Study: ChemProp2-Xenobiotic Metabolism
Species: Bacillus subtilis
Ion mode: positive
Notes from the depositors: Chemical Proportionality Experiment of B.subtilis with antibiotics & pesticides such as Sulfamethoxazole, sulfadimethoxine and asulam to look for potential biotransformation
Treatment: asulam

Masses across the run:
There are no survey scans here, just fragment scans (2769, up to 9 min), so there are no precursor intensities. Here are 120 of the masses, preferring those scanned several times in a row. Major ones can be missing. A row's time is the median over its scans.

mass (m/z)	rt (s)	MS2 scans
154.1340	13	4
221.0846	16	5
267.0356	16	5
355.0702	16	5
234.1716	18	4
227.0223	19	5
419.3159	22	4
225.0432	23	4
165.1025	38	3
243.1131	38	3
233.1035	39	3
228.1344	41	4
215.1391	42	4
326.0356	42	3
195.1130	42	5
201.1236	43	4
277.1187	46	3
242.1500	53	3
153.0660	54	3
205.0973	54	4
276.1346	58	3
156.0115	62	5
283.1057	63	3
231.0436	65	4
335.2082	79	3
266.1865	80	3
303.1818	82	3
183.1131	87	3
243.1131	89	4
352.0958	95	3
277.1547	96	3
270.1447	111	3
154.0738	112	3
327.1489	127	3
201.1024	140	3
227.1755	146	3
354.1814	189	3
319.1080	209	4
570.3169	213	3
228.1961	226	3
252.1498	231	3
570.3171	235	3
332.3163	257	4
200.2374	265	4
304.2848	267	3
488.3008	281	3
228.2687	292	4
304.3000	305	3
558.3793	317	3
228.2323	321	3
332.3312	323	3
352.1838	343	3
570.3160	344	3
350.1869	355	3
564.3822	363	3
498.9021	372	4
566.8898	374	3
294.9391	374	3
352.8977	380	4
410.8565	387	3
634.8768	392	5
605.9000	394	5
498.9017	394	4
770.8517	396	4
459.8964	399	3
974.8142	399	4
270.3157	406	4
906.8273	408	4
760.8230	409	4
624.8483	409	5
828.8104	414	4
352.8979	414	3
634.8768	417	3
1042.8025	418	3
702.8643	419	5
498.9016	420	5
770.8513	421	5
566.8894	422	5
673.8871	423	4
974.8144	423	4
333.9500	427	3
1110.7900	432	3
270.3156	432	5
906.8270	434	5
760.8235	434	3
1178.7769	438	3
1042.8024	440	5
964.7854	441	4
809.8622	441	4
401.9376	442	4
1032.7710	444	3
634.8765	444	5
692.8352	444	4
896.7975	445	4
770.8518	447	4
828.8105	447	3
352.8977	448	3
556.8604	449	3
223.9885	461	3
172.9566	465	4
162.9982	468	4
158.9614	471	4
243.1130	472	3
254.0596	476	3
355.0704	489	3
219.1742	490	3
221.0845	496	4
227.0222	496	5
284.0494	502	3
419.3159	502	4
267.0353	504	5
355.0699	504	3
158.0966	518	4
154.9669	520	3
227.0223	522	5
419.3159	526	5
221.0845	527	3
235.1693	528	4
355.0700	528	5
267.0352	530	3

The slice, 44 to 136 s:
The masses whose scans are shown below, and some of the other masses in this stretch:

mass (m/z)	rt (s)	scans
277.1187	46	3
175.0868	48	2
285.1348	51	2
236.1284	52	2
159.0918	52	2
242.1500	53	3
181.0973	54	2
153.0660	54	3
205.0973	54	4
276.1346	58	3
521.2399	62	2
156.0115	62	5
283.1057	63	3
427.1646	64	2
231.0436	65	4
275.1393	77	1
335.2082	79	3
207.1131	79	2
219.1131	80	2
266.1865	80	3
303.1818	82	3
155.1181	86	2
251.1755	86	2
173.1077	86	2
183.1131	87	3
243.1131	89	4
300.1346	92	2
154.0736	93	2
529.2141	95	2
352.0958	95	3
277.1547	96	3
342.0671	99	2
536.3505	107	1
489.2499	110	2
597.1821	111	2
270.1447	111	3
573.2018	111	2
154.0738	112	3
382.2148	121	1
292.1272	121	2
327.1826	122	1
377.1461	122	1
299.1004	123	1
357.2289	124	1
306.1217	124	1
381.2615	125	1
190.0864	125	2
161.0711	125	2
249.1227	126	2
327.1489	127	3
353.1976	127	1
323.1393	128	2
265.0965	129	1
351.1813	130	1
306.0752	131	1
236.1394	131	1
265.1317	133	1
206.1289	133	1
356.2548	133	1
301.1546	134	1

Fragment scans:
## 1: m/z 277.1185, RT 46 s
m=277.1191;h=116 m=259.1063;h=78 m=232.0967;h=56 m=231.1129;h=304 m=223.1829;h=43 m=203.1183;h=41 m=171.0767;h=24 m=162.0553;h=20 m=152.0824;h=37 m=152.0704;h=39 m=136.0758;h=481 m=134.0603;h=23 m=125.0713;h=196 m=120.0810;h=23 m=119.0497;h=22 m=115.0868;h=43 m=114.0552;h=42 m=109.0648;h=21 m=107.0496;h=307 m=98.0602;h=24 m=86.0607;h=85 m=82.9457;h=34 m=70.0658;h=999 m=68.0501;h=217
Likely formula C14H16N2O4 ([M+H]+, ion C14H17N2O4+). Estimated probability 0.85. Likely class: Carboxylic acids and derivatives.
Annotated peaks: 68.0501 = C4H6N+; 70.0658 = C4H8N+; 86.0607 = C4H8NO+; 107.0496 = C7H7O+; 114.0552 = C5H8NO2+; 115.0868 = C5H11N2O+; 125.0713 = C6H9N2O+; 136.0758 = C8H10NO+; 203.1183 = C12H15N2O+; 231.1129 = C13H15N2O2+; 232.0967 = C13H14NO3+; 277.1191 = C14H17N2O4+ (precursor)

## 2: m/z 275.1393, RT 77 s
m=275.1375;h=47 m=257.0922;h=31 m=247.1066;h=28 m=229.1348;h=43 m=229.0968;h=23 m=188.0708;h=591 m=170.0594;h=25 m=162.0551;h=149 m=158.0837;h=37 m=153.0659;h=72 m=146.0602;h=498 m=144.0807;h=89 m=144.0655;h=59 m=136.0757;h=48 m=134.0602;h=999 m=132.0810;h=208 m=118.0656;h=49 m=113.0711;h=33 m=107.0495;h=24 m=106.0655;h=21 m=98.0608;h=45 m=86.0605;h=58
[M+H]+ of C15H18N2O3; a weak lead is 3-(1H-indol-3-yl)-2-(2-methylpropanamido)propanoic acid, CC(C)C(=O)NC(Cc1c[nH]c2ccccc12)C(=O)O or something close to it. Estimated probability 0.51.
Annotated peaks: 86.0605 = C4H8NO+; 98.0608 = C5H8NO+; 118.0656 = C8H8N+; 132.0810 = C9H10N+; 134.0602 = C8H8NO+; 136.0757 = C8H10NO+; 144.0655 = C6H10NO3+; 144.0807 = C10H10N+; 146.0602 = C9H8NO+; 153.0659 = C7H9N2O2+; 162.0551 = C9H8NO2+; 188.0708 = C11H10NO2+; 229.1348 = C14H17N2O+; 275.1375 = C15H19N2O3+ (precursor)

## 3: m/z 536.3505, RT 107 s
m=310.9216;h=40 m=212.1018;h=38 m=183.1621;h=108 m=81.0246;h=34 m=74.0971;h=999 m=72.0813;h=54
Low-mass fragments fit 74.0971 C4H12N+, 72.0813 C4H10N+.

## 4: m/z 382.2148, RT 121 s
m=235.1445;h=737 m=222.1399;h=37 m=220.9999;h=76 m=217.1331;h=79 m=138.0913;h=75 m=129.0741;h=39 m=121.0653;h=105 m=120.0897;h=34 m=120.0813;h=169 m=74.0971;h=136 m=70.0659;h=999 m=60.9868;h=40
Low-mass fragments fit 138.0913 C8H12NO+, 121.0653 C8H9O+, 120.0813 C8H10N+, 74.0971 C4H12N+. Commonly read as 120.0813 (phenylalanine immonium), though other structures fit.

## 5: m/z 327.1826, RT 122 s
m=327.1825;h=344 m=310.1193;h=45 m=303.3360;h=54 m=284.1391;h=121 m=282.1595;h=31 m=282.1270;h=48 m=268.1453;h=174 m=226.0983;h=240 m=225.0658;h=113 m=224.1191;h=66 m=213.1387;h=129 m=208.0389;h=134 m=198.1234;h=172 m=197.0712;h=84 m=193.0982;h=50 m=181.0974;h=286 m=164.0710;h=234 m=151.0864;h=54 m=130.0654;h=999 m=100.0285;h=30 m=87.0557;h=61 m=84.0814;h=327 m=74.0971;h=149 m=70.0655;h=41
Low-mass fragments fit 130.0654 C9H8N+, 87.0557 C3H7N2O+, 84.0814 C5H10N+. Commonly read as 130.0654 (indole methylene), 84.0814 (lysine or pipecolate immonium), though other structures fit.

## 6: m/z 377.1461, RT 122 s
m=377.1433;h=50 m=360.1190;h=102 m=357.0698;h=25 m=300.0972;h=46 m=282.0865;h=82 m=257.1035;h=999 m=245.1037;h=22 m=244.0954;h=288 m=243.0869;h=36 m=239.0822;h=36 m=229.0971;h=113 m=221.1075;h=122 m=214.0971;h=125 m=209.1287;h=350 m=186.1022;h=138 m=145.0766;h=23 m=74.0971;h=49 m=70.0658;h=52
Tentatively Riboflavin, Cc1cc2nc3c(=O)[nH]c(=O)nc-3n(CC(O)C(O)C(O)CO)c2cc1C (C17H20N4O6, [M+H]+). Estimated probability 0.67. Likely class: Pteridines and derivatives.
Ranked candidates for C17H20N4O6 [M+H]+: Riboflavin, Cc1cc2nc3c(=O)[nH]c(=O)nc-3n(CC(O)C(O)C(O)CO)c2cc1C (67%); Cc1cc(CC(O)C(O)C(O)CO)c2nc3[nH]c(=O)[nH]c(=O)c3nc2c1C (7%); not listed (26%)
Annotated peaks: 70.0658 = C4H8N+; 74.0971 = C4H12N+; 186.1022 = C11H12N3+; 209.1287 = C11H17N2O2+; 214.0971 = C12H12N3O+; 221.1075 = C15H13N2+; 229.0971 = C13H13N2O2+; 360.1190 = C17H18N3O6+; 377.1433 = C17H21N4O6+ (precursor)

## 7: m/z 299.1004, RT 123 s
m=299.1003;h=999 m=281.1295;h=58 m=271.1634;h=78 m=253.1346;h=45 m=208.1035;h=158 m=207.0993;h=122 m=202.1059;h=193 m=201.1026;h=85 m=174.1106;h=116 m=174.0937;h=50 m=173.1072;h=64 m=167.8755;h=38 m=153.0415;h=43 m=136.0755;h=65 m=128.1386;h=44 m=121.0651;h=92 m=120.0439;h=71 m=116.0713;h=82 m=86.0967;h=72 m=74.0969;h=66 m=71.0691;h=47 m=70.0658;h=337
Likely formula C14H16N2O4 ([M+Na]+, ion C14H16N2NaO4+). This ion alone may not settle the call. Estimated probability 0.89.
Annotated peaks: 70.0658 = C4H8N+; 74.0969 = C4H12N+; 86.0967 = C5H12N+; 116.0713 = C5H10NO2+; 120.0439 = C7H6NO+; 121.0651 = C8H9O+; 136.0755 = C8H10NO+; 153.0415 = C7H7NO3+•; 173.1072 = C11H13N2+; 201.1026 = C12H13N2O+; 299.1003 = C14H16N2NaO4+ (precursor)

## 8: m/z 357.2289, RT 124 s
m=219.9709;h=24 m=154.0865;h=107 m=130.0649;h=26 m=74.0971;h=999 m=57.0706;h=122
Ranked ion formulas (unconfirmed): C20H29N4O2+, score 0.67. Top candidate: [M+H]+ of C20H28N4O2. If C20H29N4O2+: peaks explained: 154.0865 C8H12NO2+, 74.0971 C4H12N+, 57.0706 C4H9+.

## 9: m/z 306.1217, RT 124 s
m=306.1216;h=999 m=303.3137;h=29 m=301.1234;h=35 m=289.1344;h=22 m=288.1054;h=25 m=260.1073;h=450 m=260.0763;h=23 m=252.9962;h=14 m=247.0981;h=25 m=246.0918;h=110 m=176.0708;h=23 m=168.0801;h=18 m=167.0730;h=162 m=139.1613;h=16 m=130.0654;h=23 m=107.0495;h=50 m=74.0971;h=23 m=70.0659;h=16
Composition C16H17N3NaO2+; not identified further. This ion alone may not settle the call.

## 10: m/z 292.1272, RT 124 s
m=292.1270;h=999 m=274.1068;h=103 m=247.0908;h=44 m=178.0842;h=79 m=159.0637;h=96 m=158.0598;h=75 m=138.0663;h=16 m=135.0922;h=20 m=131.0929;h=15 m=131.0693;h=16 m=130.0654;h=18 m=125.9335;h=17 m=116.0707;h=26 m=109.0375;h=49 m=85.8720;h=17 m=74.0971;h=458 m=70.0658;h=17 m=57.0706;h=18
Ion formula probably C12H19N3NaO4+. Estimated probability 0.66.
Ranked candidates for C12H19N3O4 [M+Na]+: NC(=O)CC(N)C(=O)N1CC2CCCC2C1C(=O)O (19%); not listed (81%)
Annotated peaks: 74.0971 = C4H12N+; 109.0375 = C3H6N2NaO+; 116.0707 = C5H10NO2+; 135.0922 = C8H11N2+; 158.0598 = C10H8NO+; 159.0637 = C5H12NaO4+; 178.0842 = C8H13NNaO2+; 292.1270 = C12H19N3NaO4+ (precursor)

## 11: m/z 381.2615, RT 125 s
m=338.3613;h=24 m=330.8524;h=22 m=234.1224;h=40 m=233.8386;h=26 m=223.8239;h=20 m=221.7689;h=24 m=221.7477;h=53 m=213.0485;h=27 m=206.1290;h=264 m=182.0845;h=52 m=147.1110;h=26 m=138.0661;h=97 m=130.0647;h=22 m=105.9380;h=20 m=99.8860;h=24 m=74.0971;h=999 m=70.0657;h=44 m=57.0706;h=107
Low-mass fragments fit 138.0661 C6H8N3O+, 74.0971 C4H12N+. Ranked ion formulas (unconfirmed): C18H33N6O3+, score 0.19.

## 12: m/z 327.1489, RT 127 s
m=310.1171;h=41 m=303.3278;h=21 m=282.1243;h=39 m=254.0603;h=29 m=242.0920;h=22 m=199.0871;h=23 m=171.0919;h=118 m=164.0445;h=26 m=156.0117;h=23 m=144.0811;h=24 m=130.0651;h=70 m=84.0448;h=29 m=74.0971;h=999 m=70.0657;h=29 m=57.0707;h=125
Low-mass fragments fit 171.0919 C11H11N2+, 130.0651 C9H8N+.

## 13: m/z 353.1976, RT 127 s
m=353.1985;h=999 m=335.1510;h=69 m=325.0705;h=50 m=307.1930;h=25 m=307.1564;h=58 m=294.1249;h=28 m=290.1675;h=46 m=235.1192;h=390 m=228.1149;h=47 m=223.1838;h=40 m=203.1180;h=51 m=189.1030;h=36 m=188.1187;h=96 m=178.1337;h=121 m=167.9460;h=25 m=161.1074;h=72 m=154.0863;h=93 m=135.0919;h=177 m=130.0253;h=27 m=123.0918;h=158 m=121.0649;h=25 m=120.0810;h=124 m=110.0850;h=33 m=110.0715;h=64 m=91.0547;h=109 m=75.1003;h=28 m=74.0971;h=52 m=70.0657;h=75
Ion formula probably C20H25N4O2+. Estimated probability 0.62.
Annotated peaks: 70.0657 = C4H8N+; 74.0971 = C4H12N+; 91.0547 = C7H7+; 110.0715 = C5H8N3+; 120.0810 = C8H10N+; 121.0649 = C8H9O+; 123.0918 = C7H11N2+; 135.0919 = C8H11N2+; 154.0863 = C8H12NO2+; 161.1074 = C10H13N2+; 178.1337 = C10H16N3+; 188.1187 = C11H14N3+; 189.1030 = C11H13N2O+; 203.1180 = C12H15N2O+; 228.1149 = C15H16O2+•; 235.1192 = C11H15N4O2+; 294.1249 = C17H16N3O2+; 307.1564 = C18H19N4O+; 307.1930 = C19H23N4+; 353.1985 = C20H25N4O2+ (precursor)

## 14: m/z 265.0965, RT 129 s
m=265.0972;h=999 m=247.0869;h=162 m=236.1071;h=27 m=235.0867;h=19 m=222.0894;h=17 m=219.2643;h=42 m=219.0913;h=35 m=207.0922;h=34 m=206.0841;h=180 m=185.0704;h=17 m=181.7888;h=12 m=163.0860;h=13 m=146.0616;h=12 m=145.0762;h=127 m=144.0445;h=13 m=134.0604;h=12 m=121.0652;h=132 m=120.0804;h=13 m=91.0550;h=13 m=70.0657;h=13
Ion formula probably C16H13N2O2+. Estimated probability 0.66.
Ranked candidates for C16H12N2O2 [M+H]+: Perlolyrine, OCc1ccc(-c2nccc3c2[nH]c2ccccc23)o1 (46%); [2-(9H-pyrido[3,4-b]indol-1-yl)furan-3-yl]methanol, OCc1ccoc1-c1nccc2c1[nH]c1ccccc12 (6%); not listed (48%)
Annotated peaks: 91.0550 = C7H7+; 121.0652 = C8H9O+; 134.0604 = C8H8NO+; 144.0445 = C9H6NO+; 145.0762 = C9H9N2+; 185.0704 = C11H9N2O+; 206.0841 = C14H10N2+•; 207.0922 = C14H11N2+; 219.0913 = C15H11N2+; 235.0867 = C15H11N2O+; 247.0869 = C16H11N2O+; 265.0972 = C16H13N2O2+ (precursor)

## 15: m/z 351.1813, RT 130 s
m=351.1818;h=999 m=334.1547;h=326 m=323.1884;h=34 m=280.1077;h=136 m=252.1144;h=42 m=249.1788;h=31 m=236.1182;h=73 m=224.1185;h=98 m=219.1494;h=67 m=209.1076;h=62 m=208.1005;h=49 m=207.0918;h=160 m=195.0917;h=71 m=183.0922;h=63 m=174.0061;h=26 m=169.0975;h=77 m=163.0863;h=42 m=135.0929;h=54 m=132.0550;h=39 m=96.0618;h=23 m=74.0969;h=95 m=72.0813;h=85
Ion formula probably C20H23N4O2+. Estimated probability 0.51.
Annotated peaks: 72.0813 = C4H10N+; 74.0969 = C4H12N+; 132.0550 = C7H6N3+; 135.0929 = C8H11N2+; 163.0863 = C9H11N2O+; 169.0975 = C8H13N2O2+; 183.0922 = C12H11N2+; 195.0917 = C13H11N2+; 207.0918 = C14H11N2+; 208.1005 = C14H12N2+•; 209.1076 = C14H13N2+; 219.1494 = C13H19N2O+; 224.1185 = C14H14N3+; 236.1182 = C15H14N3+; 252.1144 = C15H14N3O+; 351.1818 = C20H23N4O2+ (precursor)

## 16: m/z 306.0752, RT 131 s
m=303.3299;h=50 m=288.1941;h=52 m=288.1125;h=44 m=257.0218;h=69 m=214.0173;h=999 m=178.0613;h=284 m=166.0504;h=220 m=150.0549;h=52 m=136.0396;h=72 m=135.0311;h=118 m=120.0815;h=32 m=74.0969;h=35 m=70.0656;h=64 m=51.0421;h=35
Low-mass fragments fit 150.0549 C8H8NO2+, 70.0656 C4H8N+. Ranked ion formulas (unconfirmed): C10H16N3O6S+, score 0.08.

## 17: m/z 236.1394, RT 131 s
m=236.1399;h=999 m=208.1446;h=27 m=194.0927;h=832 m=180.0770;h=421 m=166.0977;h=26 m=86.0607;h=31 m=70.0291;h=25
Ion formula probably C12H18N3O2+. Estimated probability 0.77.
Annotated peaks: 180.0770 = C8H10N3O2+; 194.0927 = C9H12N3O2+; 236.1399 = C12H18N3O2+ (precursor)

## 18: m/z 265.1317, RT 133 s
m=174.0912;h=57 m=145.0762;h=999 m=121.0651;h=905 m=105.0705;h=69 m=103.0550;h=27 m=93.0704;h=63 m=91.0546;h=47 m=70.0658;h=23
Low-mass fragments fit 145.0762 C9H9N2+, 121.0651 C8H9O+, 105.0705 C8H9+, 93.0704 C7H9+.

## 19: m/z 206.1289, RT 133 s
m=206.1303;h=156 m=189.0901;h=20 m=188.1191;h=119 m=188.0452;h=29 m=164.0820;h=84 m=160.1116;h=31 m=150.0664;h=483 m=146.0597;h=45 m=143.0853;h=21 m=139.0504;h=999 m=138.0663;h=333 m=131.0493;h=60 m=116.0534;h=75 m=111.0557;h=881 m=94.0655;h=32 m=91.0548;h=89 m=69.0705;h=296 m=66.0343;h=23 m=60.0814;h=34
Likely formula C11H15N3O ([M+H]+, ion C11H16N3O+). Estimated probability 0.83.
Ranked candidates for C11H15N3O [M+H]+: 5-methyl-N-[(E)-pent-3-enyl]pyrazine-2-carboxamide, CC=CCCNC(=O)c1cnc(C)cn1 (24%); N-(1-cyclopropylethyl)-5-methylpyrazine-2-carboxamide, Cc1cnc(C(=O)NC(C)C2CC2)cn1 (4%); not listed (72%)
Annotated peaks: 69.0705 = C5H9+; 91.0548 = C7H7+; 111.0557 = C5H7N2O+; 131.0493 = C9H7O+; 138.0663 = C6H8N3O+; 146.0597 = C9H8NO+; 150.0664 = C7H8N3O+; 164.0820 = C8H10N3O+; 188.1191 = C11H14N3+; 206.1303 = C11H16N3O+ (precursor)

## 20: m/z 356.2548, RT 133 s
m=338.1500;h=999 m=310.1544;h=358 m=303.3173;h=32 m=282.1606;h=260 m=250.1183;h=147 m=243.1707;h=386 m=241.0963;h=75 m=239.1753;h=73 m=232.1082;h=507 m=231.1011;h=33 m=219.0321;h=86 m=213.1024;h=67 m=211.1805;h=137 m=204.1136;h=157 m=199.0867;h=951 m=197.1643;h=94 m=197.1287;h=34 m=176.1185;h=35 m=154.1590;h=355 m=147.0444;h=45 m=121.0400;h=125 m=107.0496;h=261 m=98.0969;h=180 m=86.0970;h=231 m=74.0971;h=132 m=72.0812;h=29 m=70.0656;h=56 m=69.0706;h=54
Composition C18H34N3O4+; not identified further. This scan alone may not settle the call. Much of the strong signal is not assigned to this ion.

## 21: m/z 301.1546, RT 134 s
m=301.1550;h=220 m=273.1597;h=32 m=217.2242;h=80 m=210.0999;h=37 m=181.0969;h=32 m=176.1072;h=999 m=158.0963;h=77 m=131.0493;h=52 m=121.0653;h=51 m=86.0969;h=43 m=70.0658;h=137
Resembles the [M+H-H2O]+ spectrum of Prolylyphenylalanine (O=C(O)C(Cc1ccccc1)N=C(O)C1CCCN1, m/z 245.1285); the precursor differs by +C3H4O. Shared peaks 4, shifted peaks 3. That gives C17H21N2O3+. The formula is firmer than the structure.
Annotated peaks: 70.0658 = C4H8N+; 86.0969 = C5H12N+; 131.0493 = C9H7O+; 176.1072 = C11H14NO+; 273.1597 = C16H21N2O2+; 301.1550 = C17H21N2O3+ (precursor)

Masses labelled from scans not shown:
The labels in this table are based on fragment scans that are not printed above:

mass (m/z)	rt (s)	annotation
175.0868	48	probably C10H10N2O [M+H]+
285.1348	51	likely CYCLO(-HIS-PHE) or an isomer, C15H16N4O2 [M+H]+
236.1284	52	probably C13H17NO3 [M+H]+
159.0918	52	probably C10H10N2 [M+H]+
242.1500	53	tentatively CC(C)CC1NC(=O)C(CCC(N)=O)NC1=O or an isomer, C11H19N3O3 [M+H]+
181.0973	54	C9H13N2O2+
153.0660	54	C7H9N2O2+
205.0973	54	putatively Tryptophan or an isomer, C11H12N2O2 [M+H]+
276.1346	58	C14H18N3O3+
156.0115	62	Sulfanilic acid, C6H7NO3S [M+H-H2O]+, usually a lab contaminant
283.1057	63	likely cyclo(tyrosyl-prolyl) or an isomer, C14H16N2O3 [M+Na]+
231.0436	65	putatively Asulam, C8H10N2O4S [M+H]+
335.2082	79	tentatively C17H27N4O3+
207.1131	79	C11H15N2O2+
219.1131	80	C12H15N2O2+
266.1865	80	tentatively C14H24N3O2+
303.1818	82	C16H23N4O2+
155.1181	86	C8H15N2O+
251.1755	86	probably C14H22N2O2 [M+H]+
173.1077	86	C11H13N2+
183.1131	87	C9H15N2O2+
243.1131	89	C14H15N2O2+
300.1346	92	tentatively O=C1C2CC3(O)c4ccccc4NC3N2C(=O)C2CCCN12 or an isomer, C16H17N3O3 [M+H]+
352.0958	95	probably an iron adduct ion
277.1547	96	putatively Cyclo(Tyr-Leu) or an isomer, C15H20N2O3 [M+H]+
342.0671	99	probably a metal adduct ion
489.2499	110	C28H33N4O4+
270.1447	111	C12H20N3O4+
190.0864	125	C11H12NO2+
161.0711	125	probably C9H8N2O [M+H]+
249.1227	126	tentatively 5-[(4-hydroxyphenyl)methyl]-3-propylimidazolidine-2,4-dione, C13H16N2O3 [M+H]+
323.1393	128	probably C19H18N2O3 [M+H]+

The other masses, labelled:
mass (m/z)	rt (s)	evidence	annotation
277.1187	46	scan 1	probably C14H16N2O4 [M+H]+
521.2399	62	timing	probably [2M+H]+ of the molecule that gives 283.1057 (likely cyclo(tyrosyl-prolyl) or an isomer)
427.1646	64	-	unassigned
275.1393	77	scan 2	tentatively 3-(1H-indol-3-yl)-2-(2-methylpropanamido)propanoic acid or an isomer, C15H18N2O3 [M+H]+
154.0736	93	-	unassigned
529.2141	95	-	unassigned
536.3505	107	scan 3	unassigned
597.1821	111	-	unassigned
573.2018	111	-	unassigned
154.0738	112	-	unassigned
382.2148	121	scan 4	unassigned
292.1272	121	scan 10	tentatively C12H19N3NaO4+
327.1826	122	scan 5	unassigned
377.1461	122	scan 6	tentatively Riboflavin, C17H20N4O6 [M+H]+
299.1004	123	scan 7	probably C14H16N2O4 [M+Na]+
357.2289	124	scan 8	unassigned
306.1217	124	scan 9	probably C16H17N3NaO2+
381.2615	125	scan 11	unassigned
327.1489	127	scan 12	unassigned
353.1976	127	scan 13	tentatively C20H25N4O2+
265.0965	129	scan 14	tentatively C16H13N2O2+
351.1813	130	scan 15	tentatively C20H23N4O2+
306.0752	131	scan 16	unassigned
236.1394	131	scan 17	tentatively C12H18N3O2+
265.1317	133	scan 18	unassigned
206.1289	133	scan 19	probably C11H15N3O [M+H]+
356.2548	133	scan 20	probably C18H34N3O4+ (the spectrum may be mixed)
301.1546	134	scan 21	C17H21N2O3+

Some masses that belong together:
- At 63 s, 2 masses probably come from one molecule, likely cyclo(tyrosyl-prolyl) or an isomer (C14H16N2O3): 283.1057 [M+Na]+ and 521.2399 [2M+H]+.